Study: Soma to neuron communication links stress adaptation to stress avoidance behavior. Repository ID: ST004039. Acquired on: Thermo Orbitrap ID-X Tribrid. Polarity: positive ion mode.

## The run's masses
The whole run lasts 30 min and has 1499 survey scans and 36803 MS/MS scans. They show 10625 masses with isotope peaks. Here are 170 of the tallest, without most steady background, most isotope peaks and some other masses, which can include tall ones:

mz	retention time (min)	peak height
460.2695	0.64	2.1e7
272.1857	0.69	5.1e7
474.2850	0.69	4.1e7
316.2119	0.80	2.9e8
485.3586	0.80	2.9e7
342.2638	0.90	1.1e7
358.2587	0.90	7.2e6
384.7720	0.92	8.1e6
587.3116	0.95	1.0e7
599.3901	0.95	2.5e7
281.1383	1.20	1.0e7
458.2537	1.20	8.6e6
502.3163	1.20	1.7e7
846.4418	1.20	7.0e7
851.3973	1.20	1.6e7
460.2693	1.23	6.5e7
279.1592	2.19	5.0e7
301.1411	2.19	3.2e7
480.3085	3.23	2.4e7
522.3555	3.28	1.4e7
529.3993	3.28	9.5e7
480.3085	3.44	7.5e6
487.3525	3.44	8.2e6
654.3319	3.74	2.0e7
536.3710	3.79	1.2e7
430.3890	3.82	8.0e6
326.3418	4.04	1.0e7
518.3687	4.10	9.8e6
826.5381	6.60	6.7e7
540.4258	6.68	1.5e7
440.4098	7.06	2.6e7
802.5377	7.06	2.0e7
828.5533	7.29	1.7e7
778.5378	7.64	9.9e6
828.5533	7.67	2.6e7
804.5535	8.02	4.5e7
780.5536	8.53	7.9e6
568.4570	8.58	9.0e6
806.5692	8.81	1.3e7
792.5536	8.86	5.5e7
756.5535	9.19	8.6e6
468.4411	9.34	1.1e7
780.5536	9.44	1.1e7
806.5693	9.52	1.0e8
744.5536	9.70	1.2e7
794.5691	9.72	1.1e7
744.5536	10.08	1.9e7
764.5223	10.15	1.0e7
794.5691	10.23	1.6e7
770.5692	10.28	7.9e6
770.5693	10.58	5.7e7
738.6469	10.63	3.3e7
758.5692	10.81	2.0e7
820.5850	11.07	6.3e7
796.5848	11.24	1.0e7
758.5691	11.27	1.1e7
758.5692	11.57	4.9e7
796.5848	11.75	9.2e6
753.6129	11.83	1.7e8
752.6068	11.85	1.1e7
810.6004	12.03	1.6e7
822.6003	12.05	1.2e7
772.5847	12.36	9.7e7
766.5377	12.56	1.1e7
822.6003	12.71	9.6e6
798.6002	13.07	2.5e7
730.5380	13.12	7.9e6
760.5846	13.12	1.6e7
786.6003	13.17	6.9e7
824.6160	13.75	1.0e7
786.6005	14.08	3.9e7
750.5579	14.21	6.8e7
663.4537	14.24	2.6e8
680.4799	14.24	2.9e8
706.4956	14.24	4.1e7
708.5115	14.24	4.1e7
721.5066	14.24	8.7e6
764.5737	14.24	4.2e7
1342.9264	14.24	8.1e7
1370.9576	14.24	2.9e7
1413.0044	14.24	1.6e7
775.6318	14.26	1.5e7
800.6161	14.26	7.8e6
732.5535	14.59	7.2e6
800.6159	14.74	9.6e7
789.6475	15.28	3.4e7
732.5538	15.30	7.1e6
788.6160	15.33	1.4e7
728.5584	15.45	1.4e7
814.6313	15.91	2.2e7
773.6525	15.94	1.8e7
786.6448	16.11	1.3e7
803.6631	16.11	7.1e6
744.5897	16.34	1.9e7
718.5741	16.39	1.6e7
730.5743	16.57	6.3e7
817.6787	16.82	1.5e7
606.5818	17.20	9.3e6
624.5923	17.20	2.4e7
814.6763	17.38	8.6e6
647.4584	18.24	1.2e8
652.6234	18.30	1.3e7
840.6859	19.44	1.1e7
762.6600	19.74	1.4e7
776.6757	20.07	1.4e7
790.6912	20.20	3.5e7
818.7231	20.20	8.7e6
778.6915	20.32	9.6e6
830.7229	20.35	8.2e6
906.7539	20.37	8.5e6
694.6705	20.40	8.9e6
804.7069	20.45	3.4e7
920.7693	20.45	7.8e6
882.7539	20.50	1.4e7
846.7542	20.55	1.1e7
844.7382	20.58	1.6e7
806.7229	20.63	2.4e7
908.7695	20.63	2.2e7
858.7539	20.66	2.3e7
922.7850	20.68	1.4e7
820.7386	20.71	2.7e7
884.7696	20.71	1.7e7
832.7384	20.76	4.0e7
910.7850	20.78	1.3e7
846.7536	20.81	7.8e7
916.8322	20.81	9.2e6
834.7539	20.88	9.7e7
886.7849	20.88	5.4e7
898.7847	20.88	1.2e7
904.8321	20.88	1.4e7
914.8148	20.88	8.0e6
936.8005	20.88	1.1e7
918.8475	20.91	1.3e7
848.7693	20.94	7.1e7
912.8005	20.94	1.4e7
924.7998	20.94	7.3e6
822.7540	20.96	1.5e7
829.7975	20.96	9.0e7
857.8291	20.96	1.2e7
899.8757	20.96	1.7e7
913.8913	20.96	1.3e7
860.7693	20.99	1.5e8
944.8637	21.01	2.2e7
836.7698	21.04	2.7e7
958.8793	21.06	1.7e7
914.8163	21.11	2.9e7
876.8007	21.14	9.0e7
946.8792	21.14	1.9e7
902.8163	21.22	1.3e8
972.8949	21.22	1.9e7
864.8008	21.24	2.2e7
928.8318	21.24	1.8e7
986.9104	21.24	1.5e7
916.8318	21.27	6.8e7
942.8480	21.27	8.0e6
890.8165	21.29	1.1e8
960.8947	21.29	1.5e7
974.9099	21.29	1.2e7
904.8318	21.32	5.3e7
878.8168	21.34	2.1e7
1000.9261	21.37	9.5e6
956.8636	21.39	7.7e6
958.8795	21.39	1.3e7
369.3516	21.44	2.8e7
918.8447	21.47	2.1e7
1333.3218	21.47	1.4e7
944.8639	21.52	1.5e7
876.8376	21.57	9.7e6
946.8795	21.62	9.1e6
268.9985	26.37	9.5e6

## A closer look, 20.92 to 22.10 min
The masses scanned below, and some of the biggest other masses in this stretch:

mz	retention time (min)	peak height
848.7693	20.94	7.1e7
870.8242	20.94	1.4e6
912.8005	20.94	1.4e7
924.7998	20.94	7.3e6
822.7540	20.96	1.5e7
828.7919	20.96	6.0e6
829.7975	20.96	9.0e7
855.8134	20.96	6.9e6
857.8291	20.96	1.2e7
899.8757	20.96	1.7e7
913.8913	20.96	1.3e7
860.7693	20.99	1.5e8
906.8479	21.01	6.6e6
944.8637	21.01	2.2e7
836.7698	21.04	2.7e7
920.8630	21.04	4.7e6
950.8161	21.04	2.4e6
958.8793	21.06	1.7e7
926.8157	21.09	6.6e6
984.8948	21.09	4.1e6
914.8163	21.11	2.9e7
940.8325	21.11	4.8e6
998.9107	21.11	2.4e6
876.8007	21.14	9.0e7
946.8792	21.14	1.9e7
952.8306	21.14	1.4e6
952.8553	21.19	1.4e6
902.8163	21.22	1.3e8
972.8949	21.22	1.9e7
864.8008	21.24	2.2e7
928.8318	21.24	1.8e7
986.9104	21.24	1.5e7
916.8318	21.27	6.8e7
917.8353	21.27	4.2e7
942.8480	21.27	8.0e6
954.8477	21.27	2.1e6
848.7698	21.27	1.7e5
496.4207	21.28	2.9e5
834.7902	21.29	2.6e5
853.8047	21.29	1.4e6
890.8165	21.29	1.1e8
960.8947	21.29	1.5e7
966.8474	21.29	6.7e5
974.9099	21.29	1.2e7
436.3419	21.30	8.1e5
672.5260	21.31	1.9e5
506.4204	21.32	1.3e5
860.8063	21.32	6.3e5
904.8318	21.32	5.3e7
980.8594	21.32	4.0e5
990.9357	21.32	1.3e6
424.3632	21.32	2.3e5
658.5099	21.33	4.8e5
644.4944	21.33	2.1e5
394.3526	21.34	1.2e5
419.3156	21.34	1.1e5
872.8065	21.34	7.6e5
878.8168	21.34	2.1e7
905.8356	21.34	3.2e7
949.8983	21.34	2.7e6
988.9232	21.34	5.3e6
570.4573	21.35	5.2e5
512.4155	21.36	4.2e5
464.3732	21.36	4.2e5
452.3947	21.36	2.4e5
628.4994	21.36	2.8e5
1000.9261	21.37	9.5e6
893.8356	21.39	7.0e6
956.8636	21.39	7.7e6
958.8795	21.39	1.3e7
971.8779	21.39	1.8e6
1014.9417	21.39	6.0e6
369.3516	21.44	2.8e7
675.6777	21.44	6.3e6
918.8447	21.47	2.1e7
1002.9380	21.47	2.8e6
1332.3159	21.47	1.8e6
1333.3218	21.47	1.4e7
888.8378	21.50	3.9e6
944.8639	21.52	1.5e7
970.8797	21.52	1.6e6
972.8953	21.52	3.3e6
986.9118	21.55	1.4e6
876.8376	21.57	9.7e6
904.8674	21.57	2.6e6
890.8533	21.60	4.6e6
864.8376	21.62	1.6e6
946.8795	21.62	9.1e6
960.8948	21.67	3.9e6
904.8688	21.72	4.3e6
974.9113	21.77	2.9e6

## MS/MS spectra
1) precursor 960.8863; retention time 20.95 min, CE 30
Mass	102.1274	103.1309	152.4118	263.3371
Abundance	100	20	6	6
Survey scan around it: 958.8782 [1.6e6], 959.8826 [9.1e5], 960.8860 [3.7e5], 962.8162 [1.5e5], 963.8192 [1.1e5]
Best ion formula, uncertain: C61H116NO6+. What was isolated is the M+2 isotope of that ion.

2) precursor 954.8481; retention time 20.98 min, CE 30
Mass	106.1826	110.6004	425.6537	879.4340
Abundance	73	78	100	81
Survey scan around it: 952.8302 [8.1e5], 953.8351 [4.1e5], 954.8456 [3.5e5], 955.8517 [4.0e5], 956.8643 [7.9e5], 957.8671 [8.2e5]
Best ion formula, uncertain: C61H112NO6+. A better scan would help confirm this. Much of the strong signal is not assigned to this ion.

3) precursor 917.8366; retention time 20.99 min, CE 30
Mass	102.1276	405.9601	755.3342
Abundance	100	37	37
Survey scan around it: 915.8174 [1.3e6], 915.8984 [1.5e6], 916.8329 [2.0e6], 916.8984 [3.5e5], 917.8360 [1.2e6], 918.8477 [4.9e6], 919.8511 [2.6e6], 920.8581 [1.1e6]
Composition C58H110NO6+; not identified further. What was isolated is the M+1 isotope of that ion.

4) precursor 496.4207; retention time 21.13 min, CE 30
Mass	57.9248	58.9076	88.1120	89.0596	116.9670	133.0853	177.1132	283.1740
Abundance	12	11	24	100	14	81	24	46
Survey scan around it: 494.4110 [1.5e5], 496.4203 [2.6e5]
Composition C26H58NO7+; not identified further.
Peak assignments: m/z 283.1740 C12H27O7+

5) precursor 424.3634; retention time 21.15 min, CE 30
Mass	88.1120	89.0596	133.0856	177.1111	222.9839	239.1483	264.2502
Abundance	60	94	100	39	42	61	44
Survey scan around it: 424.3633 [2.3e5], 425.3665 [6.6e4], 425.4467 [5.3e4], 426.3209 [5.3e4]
Composition C22H50NO6+; not identified further.
Peak assignments: m/z 239.1483 C10H23O6+ (loss of C12H27N)

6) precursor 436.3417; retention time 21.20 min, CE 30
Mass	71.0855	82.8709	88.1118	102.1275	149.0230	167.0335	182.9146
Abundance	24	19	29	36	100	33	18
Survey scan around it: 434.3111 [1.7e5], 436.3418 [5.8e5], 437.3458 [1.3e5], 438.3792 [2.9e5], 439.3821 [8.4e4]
Composition C26H46NO4+; not identified further.
Peak assignments: m/z 71.0855 C5H11+; m/z 149.0230 C8H5O3+; m/z 167.0335 C8H7O4+

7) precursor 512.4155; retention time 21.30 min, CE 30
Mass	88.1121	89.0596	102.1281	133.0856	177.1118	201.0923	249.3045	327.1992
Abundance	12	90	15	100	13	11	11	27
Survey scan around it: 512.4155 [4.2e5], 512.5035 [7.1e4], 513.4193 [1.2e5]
C26H58NO8+; most likely C26H54O8 as [M+NH4]+. No structure assigned.
Peak assignments: m/z 89.0596 C4H9O2+; m/z 133.0856 C6H13O3+; m/z 177.1118 C8H17O4+

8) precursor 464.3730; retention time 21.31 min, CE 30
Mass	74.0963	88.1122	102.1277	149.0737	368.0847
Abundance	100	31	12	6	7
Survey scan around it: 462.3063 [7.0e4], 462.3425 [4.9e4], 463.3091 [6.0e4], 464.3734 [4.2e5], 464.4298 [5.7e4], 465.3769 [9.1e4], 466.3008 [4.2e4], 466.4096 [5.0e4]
Best ion formula, uncertain: C28H50NO4+.
Peak assignments: m/z 74.0963 C4H12N+; m/z 88.1122 C5H14N+; m/z 102.1277 C6H16N+

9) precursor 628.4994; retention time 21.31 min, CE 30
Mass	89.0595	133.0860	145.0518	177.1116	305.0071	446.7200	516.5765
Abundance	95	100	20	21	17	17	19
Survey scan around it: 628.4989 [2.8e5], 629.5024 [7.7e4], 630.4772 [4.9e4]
Composition C32H70NO10+; not identified further.
Peak assignments: m/z 89.0595 C4H9O2+; m/z 133.0860 C6H13O3+; m/z 177.1116 C8H17O4+

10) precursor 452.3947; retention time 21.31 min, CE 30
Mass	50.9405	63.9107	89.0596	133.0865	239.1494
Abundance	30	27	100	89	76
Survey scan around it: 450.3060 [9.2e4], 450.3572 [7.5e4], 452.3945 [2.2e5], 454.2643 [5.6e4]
C24H54NO6+; most likely C24H50O6 as [M+NH4]+. No structure assigned.
Peak assignments: m/z 239.1494 C10H23O6+
Chance of each structure for C24H50O6 [M+NH4]+: CCCCCCCCCCCCCCOCCOCCOCCOCCOCCO 0.27; something else 0.73

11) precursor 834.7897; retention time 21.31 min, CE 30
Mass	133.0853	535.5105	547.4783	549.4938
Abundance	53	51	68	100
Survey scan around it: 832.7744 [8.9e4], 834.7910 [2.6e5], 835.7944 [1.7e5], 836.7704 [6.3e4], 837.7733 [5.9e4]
Best ion formula, uncertain: C53H104NO5+. A better scan would help confirm this. Much of the strong signal is not assigned to this ion.

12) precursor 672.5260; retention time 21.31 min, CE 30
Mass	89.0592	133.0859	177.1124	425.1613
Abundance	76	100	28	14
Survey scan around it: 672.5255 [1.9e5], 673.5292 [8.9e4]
C34H74NO11+; most likely C34H70O11 as [M+NH4]+. No structure assigned.
Peak assignments: m/z 89.0592 C4H9O2+; m/z 133.0859 C6H13O3+; m/z 177.1124 C8H17O4+
Chance of each structure for C34H70O11 [M+NH4]+: CCCCCCCCCCCCCCOCCOCCOCCOCCOCCOCCOCCOCCOCCOCCO 0.35; something else 0.65

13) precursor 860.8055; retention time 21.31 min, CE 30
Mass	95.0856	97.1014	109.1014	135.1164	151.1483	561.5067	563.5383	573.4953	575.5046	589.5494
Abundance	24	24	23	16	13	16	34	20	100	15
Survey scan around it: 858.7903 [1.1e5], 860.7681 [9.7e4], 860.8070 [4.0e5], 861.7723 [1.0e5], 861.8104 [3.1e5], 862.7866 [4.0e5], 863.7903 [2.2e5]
Best ion formula, uncertain: C55H106NO5+.

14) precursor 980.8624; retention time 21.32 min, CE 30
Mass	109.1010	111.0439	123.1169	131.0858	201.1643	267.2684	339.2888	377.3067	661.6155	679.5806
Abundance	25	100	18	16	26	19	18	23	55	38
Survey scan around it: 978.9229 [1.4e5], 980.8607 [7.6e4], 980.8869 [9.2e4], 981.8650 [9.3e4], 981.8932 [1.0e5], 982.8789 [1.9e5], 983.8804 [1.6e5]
Composition C63H114NO6+; not identified further.
Peak assignments: m/z 109.1010 C8H13+; m/z 111.0439 C6H7O2+; m/z 123.1169 C9H15+; m/z 131.0858 C10H11+; m/z 201.1643 C15H21+; m/z 267.2684 C18H35O+; m/z 339.2888 C21H39O3+; m/z 377.3067 C27H39N+•; m/z 661.6155 C46H79NO+•

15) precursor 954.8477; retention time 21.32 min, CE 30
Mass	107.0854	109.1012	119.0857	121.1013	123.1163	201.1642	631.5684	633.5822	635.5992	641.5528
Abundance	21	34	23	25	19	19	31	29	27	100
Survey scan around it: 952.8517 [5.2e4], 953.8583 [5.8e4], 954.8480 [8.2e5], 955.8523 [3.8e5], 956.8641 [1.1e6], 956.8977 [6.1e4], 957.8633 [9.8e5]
Composition C61H112NO6+; not identified further. Class: Glycerolipids.
Peak assignments: m/z 107.0854 C8H11+; m/z 109.1012 C8H13+; m/z 119.0857 C9H11+; m/z 121.1013 C9H13+; m/z 123.1163 C9H15+; m/z 201.1642 C15H21+; m/z 633.5822 C41H77O4+; m/z 635.5992 C44H77NO+•

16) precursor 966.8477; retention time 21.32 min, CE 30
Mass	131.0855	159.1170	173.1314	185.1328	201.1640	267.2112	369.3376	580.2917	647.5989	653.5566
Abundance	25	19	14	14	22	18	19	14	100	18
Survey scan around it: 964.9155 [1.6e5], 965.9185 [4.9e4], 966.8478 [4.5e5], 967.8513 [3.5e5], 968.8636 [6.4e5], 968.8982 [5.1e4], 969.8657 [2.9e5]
Composition C62H112NO6+; not identified further.
Peak assignments: m/z 131.0855 C10H11+; m/z 159.1170 C12H15+; m/z 173.1314 C13H17+; m/z 185.1328 C14H17+; m/z 201.1640 C15H21+; m/z 267.2112 C20H27+; m/z 369.3376 C26H43N+•; m/z 647.5989 C45H77NO+•

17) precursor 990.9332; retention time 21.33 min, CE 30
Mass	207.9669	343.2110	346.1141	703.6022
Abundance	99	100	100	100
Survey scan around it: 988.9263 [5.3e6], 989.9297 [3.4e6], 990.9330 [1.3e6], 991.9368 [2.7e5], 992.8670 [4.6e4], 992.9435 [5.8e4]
Best ion formula, uncertain: C63H122NO6+. What was isolated is the M+2 isotope of that ion.

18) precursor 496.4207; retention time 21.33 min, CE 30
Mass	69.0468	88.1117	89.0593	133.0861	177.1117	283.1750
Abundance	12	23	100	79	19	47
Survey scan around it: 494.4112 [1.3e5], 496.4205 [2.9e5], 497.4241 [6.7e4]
Composition C26H58NO7+; not identified further. Class: Organooxygen compounds.
Peak assignments: m/z 283.1750 C12H27O7+

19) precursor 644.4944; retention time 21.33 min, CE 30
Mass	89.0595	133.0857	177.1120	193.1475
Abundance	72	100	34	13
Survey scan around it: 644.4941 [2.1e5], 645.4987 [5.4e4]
C32H70NO11+; most likely C32H66O11 as [M+NH4]+. No structure assigned.
Peak assignments: m/z 89.0595 C4H9O2+; m/z 133.0857 C6H13O3+; m/z 177.1120 C8H17O4+
Chance of each structure for C32H66O11 [M+NH4]+: CCCCCCCCCCCCOCCOCCOCCOCCOCCOCCOCCOCCOCCOCCO 0.45; CCCCCCCCCCCCC(O)COCCOCCOCCOCCOCCOCCOCCOCCOCCO 0.03; something else 0.52

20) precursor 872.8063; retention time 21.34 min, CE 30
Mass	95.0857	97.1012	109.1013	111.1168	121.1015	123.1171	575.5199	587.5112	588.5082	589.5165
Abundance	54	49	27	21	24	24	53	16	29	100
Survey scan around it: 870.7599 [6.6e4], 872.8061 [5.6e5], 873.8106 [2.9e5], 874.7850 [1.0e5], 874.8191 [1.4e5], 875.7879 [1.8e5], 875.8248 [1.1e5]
C56H106NO5+; most likely C56H102O5 as [M+NH4]+. No structure assigned. Class: Glycerolipids.
Peak assignments: m/z 95.0857 C7H11+; m/z 97.1012 C7H13+; m/z 109.1013 C8H13+; m/z 111.1168 C8H15+; m/z 121.1015 C9H13+; m/z 123.1171 C9H15+; m/z 589.5165 C38H69O4+

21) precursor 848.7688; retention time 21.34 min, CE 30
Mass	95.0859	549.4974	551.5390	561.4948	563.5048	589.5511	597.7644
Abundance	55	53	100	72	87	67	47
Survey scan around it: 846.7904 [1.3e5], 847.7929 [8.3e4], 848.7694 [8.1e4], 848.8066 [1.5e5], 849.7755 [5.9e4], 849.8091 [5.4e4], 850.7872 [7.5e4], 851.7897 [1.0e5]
Best ion formula, uncertain: C53H102NO6+. The spectrum may be mixed.

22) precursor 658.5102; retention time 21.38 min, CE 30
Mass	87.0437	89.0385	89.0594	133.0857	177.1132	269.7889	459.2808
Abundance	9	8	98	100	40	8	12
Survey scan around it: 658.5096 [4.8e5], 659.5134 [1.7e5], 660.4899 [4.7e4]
C33H72NO11+; most likely C33H68O11 as [M+NH4]+. No structure assigned.
Peak assignments: m/z 87.0437 C4H7O2+; m/z 89.0385 C7H5+; m/z 89.0594 C4H9O2+; m/z 133.0857 C6H13O3+
Chance of each structure for C33H68O11 [M+NH4]+: C13-Alcohol-10-ethoxylate, CCCCCCCCCCCCCOCCOCCOCCOCCOCCOCCOCCOCCOCCOCCO 0.23; CCCCCCCCCCCC(C)OCCOCCOCCOCCOCCOCCOCCOCCOCCOCCO 0.20; CC(C)CCCCCCCCCCOCCOCCOCCOCCOCCOCCOCCOCCOCCOCCO 0.05; something else 0.52

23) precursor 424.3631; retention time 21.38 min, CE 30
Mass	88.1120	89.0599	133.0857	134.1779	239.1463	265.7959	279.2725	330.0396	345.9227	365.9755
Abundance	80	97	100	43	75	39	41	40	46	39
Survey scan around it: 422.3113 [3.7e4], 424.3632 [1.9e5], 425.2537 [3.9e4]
Best ion formula, uncertain: C22H50NO6+. Much of the strong signal is not assigned to this ion.

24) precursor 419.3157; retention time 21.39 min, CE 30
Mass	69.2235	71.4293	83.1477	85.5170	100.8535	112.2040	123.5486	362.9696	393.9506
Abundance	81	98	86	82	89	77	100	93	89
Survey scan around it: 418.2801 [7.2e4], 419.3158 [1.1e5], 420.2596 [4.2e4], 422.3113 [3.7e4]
Best ion formula, uncertain: C26H43O4+. This ion alone may not settle the call. Much of the strong signal is not assigned to this ion.

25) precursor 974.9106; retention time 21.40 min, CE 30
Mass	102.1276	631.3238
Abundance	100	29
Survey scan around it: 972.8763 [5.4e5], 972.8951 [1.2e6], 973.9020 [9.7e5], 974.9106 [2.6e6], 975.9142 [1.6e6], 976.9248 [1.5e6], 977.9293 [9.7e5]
Best ion formula, uncertain: C62H120NO6+. A better scan would help confirm this.

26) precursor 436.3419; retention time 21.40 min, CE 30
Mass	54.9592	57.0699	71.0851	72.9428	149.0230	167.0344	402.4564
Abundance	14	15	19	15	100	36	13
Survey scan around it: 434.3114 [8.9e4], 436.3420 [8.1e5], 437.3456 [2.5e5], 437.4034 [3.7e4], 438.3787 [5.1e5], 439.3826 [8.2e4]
C26H46NO4+; most likely C26H42O4 as [M+NH4]+. No structure assigned.
Peak assignments: m/z 57.0699 C4H9+; m/z 71.0851 C5H11+; m/z 149.0230 C8H5O3+; m/z 167.0344 C8H7O4+
Chance of each structure for C26H42O4 [M+NH4]+: Dinonyl phthalate, CCCCCCCCCOC(=O)c1ccccc1C(=O)OCCCCCCCCC 0.11; Octyl decyl phthalate, CCCCCCCCCCOC(=O)c1ccccc1C(=O)OCCCCCCCC 0.05; 1-O-heptyl 2-O-undecyl benzene-1,2-dicarboxylate, CCCCCCCCCCCOC(=O)c1ccccc1C(=O)OCCCCCCC 0.04; bis(2-ethylheptyl) benzene-1,2-dicarboxylate, CCCCCC(CC)COC(=O)c1ccccc1C(=O)OCC(CC)CCCCC 0.03; something else 0.77

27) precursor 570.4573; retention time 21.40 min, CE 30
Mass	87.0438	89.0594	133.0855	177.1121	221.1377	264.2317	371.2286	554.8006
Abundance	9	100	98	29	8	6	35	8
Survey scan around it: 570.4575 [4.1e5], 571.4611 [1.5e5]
C29H64NO9+; most likely C29H60O9 as [M+NH4]+. No structure assigned. Class: Organooxygen compounds.
Peak assignments: m/z 87.0438 C4H7O2+; m/z 89.0594 C4H9O2+; m/z 133.0855 C6H13O3+; m/z 177.1121 C8H17O4+; m/z 221.1377 C10H21O5+; m/z 264.2317 C17H30NO+
Chance of each structure for C29H60O9 [M+NH4]+: CCCCCCCCCCCC(C)OCCOCCOCCOCCOCCOCCOCCOCCO 0.26; CCCCCCCCCCCCCOCCOCCOCCOCCOCCOCCOCCOCCO 0.14; CCCCCCCCCCC(CC)OCCOCCOCCOCCOCCOCCOCCOCCO (in silico) 0.04; CCCCCCC(CCCCCC)OCCOCCOCCOCCOCCOCCOCCOCCO (in silico) 0.03; something else 0.53

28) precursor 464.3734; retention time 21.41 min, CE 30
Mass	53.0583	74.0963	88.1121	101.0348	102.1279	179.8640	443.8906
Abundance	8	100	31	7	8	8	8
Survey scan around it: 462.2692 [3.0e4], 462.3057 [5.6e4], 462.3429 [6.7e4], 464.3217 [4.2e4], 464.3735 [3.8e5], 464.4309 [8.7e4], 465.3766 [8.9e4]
Best ion formula, uncertain: C28H50NO4+.
Peak assignments: m/z 74.0963 C4H12N+; m/z 88.1121 C5H14N+; m/z 102.1279 C6H16N+

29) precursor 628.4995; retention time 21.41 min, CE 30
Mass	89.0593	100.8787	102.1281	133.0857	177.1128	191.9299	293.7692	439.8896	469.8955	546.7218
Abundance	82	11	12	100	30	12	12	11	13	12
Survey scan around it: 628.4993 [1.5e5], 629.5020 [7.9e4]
Best ion formula, uncertain: C32H70NO10+. A better scan would help confirm this.
Peak assignments: m/z 89.0593 C4H9O2+; m/z 133.0857 C6H13O3+; m/z 177.1128 C8H17O4+
Chance of each structure for C32H66O10 [M+NH4]+: CCCCCCCCCCCCCCOCCOCCOCCOCCOCCOCCOCCOCCOCCO 0.19; CCCCCCCCOCCOCCOCCOCCOCCOCCOCCOCCOCCOCCCCCC 0.03; CCCCCCCOCCOCCOCCOCCOCCOCCOCCOCCOCCOCCCCCCC 0.03; something else 0.75

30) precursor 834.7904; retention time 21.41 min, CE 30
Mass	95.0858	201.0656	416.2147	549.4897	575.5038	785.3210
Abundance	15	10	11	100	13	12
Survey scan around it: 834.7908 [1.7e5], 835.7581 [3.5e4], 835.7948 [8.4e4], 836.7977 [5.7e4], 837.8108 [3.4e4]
Best ion formula, uncertain: C53H104NO5+. A better scan would help confirm this.

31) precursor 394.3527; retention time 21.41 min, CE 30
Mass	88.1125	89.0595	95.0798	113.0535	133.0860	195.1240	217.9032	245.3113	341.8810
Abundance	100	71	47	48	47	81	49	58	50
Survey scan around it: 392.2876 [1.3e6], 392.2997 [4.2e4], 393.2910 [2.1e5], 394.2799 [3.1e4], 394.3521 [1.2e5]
Best ion formula, uncertain: C21H48NO5+.

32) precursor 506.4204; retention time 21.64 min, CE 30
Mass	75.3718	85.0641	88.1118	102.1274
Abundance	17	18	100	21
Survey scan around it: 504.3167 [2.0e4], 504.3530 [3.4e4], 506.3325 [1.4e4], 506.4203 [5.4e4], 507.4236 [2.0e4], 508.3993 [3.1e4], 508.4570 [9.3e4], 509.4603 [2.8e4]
Best ion formula, uncertain: C31H56NO4+.
Peak assignments: m/z 85.0641 C5H9O+; m/z 88.1118 C5H14N+; m/z 102.1274 C6H16N+

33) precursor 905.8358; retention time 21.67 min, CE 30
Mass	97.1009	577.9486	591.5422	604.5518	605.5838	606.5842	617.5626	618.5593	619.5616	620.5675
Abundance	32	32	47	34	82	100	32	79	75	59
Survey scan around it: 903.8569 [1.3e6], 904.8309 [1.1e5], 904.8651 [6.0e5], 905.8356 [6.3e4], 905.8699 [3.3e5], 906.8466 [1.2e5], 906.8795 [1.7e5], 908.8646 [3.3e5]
Best ion formula, uncertain: C57H110NO6+. What was isolated is the M+1 isotope of that ion. The spectrum may be mixed.

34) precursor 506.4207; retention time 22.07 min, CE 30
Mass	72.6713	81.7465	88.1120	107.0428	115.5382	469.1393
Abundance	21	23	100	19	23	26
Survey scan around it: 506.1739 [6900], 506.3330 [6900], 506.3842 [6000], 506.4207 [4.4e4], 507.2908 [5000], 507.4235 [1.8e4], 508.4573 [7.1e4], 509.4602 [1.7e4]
Best ion formula, uncertain: C31H56NO4+. A better scan would help confirm this. Much of the strong signal is not assigned to this ion.

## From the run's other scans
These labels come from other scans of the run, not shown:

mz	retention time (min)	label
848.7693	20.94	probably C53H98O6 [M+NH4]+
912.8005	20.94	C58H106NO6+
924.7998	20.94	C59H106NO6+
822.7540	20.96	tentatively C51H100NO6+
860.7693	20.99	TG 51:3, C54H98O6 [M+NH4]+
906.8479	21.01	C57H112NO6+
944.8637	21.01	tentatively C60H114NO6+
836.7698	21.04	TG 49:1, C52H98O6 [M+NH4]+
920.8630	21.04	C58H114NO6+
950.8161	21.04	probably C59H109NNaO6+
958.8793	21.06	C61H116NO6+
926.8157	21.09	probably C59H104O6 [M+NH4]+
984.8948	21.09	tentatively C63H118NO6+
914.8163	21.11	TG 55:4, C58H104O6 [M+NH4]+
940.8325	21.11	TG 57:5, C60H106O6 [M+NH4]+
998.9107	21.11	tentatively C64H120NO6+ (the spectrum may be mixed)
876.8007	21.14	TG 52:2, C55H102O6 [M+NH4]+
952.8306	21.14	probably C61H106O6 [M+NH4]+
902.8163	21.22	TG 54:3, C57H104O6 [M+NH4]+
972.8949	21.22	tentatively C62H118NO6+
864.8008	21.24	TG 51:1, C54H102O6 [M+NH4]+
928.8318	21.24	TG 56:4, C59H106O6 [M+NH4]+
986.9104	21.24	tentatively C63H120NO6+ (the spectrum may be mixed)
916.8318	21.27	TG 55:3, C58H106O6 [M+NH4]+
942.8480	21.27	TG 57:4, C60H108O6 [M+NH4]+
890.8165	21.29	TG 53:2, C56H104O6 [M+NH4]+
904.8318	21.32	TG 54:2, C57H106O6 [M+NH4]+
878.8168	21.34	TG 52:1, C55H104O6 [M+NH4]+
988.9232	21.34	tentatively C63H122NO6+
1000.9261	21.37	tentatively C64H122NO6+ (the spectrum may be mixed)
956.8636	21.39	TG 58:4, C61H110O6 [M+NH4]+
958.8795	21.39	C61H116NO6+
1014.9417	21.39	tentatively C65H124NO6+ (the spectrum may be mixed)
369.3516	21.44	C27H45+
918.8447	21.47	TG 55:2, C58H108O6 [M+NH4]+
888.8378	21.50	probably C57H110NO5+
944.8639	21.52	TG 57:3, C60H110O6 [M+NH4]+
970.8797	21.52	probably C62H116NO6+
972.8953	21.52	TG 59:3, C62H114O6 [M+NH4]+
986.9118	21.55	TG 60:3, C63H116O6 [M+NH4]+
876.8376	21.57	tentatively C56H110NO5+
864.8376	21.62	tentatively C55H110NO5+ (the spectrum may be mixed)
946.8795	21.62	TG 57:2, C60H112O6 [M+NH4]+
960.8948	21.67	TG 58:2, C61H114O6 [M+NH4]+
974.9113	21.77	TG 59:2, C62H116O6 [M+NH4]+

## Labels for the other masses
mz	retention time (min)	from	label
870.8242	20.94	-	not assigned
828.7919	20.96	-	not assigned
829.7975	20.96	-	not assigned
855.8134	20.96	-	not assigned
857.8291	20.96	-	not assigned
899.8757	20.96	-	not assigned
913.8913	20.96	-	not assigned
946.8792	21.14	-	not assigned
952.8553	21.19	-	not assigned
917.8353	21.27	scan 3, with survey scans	probably an isotope peak of 916.8318
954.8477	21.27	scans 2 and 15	tentatively C61H112NO6+ (the spectrum may be mixed)
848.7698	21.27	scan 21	tentatively C53H102NO6+ (the spectrum may be mixed)
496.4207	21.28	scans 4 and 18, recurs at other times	C26H58NO7+ (perhaps background, or a peak's tail)
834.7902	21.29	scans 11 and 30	tentatively C53H104NO5+ (the spectrum may be mixed)
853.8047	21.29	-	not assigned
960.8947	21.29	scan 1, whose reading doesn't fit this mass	not assigned
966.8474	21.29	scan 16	C62H112NO6+
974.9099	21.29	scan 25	tentatively C62H120NO6+
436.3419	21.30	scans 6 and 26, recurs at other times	probably C26H42O4 [M+NH4]+ (perhaps background, or a peak's tail)
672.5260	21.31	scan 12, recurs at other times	probably C34H70O11 [M+NH4]+ (perhaps background, or a peak's tail)
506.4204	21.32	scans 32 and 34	tentatively C31H56NO4+
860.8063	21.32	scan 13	tentatively C55H106NO5+
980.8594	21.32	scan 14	C63H114NO6+
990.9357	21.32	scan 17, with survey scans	probably an isotope peak of 988.9232
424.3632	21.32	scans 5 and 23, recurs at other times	C22H50NO6+ (perhaps background, or a peak's tail)
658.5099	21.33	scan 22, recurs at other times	probably C33H68O11 [M+NH4]+ (perhaps background, or a peak's tail)
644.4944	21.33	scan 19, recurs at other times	probably C32H66O11 [M+NH4]+ (perhaps background, or a peak's tail)
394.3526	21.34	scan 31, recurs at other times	tentatively C21H48NO5+ (perhaps background, or a peak's tail)
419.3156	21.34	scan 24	tentatively C26H43O4+ (the spectrum may be mixed)
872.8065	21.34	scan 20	probably C56H102O5 [M+NH4]+
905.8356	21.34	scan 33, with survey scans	probably an isotope peak of 904.8318
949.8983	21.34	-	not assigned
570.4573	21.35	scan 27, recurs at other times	probably C29H60O9 [M+NH4]+ (perhaps background, or a peak's tail)
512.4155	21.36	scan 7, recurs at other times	probably C26H54O8 [M+NH4]+ (perhaps background, or a peak's tail)
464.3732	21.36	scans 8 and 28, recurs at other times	tentatively C28H50NO4+ (perhaps background, or a peak's tail)
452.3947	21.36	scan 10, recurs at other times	probably C24H50O6 [M+NH4]+ (perhaps background, or a peak's tail)
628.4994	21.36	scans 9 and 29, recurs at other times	C32H70NO10+ (perhaps background, or a peak's tail)
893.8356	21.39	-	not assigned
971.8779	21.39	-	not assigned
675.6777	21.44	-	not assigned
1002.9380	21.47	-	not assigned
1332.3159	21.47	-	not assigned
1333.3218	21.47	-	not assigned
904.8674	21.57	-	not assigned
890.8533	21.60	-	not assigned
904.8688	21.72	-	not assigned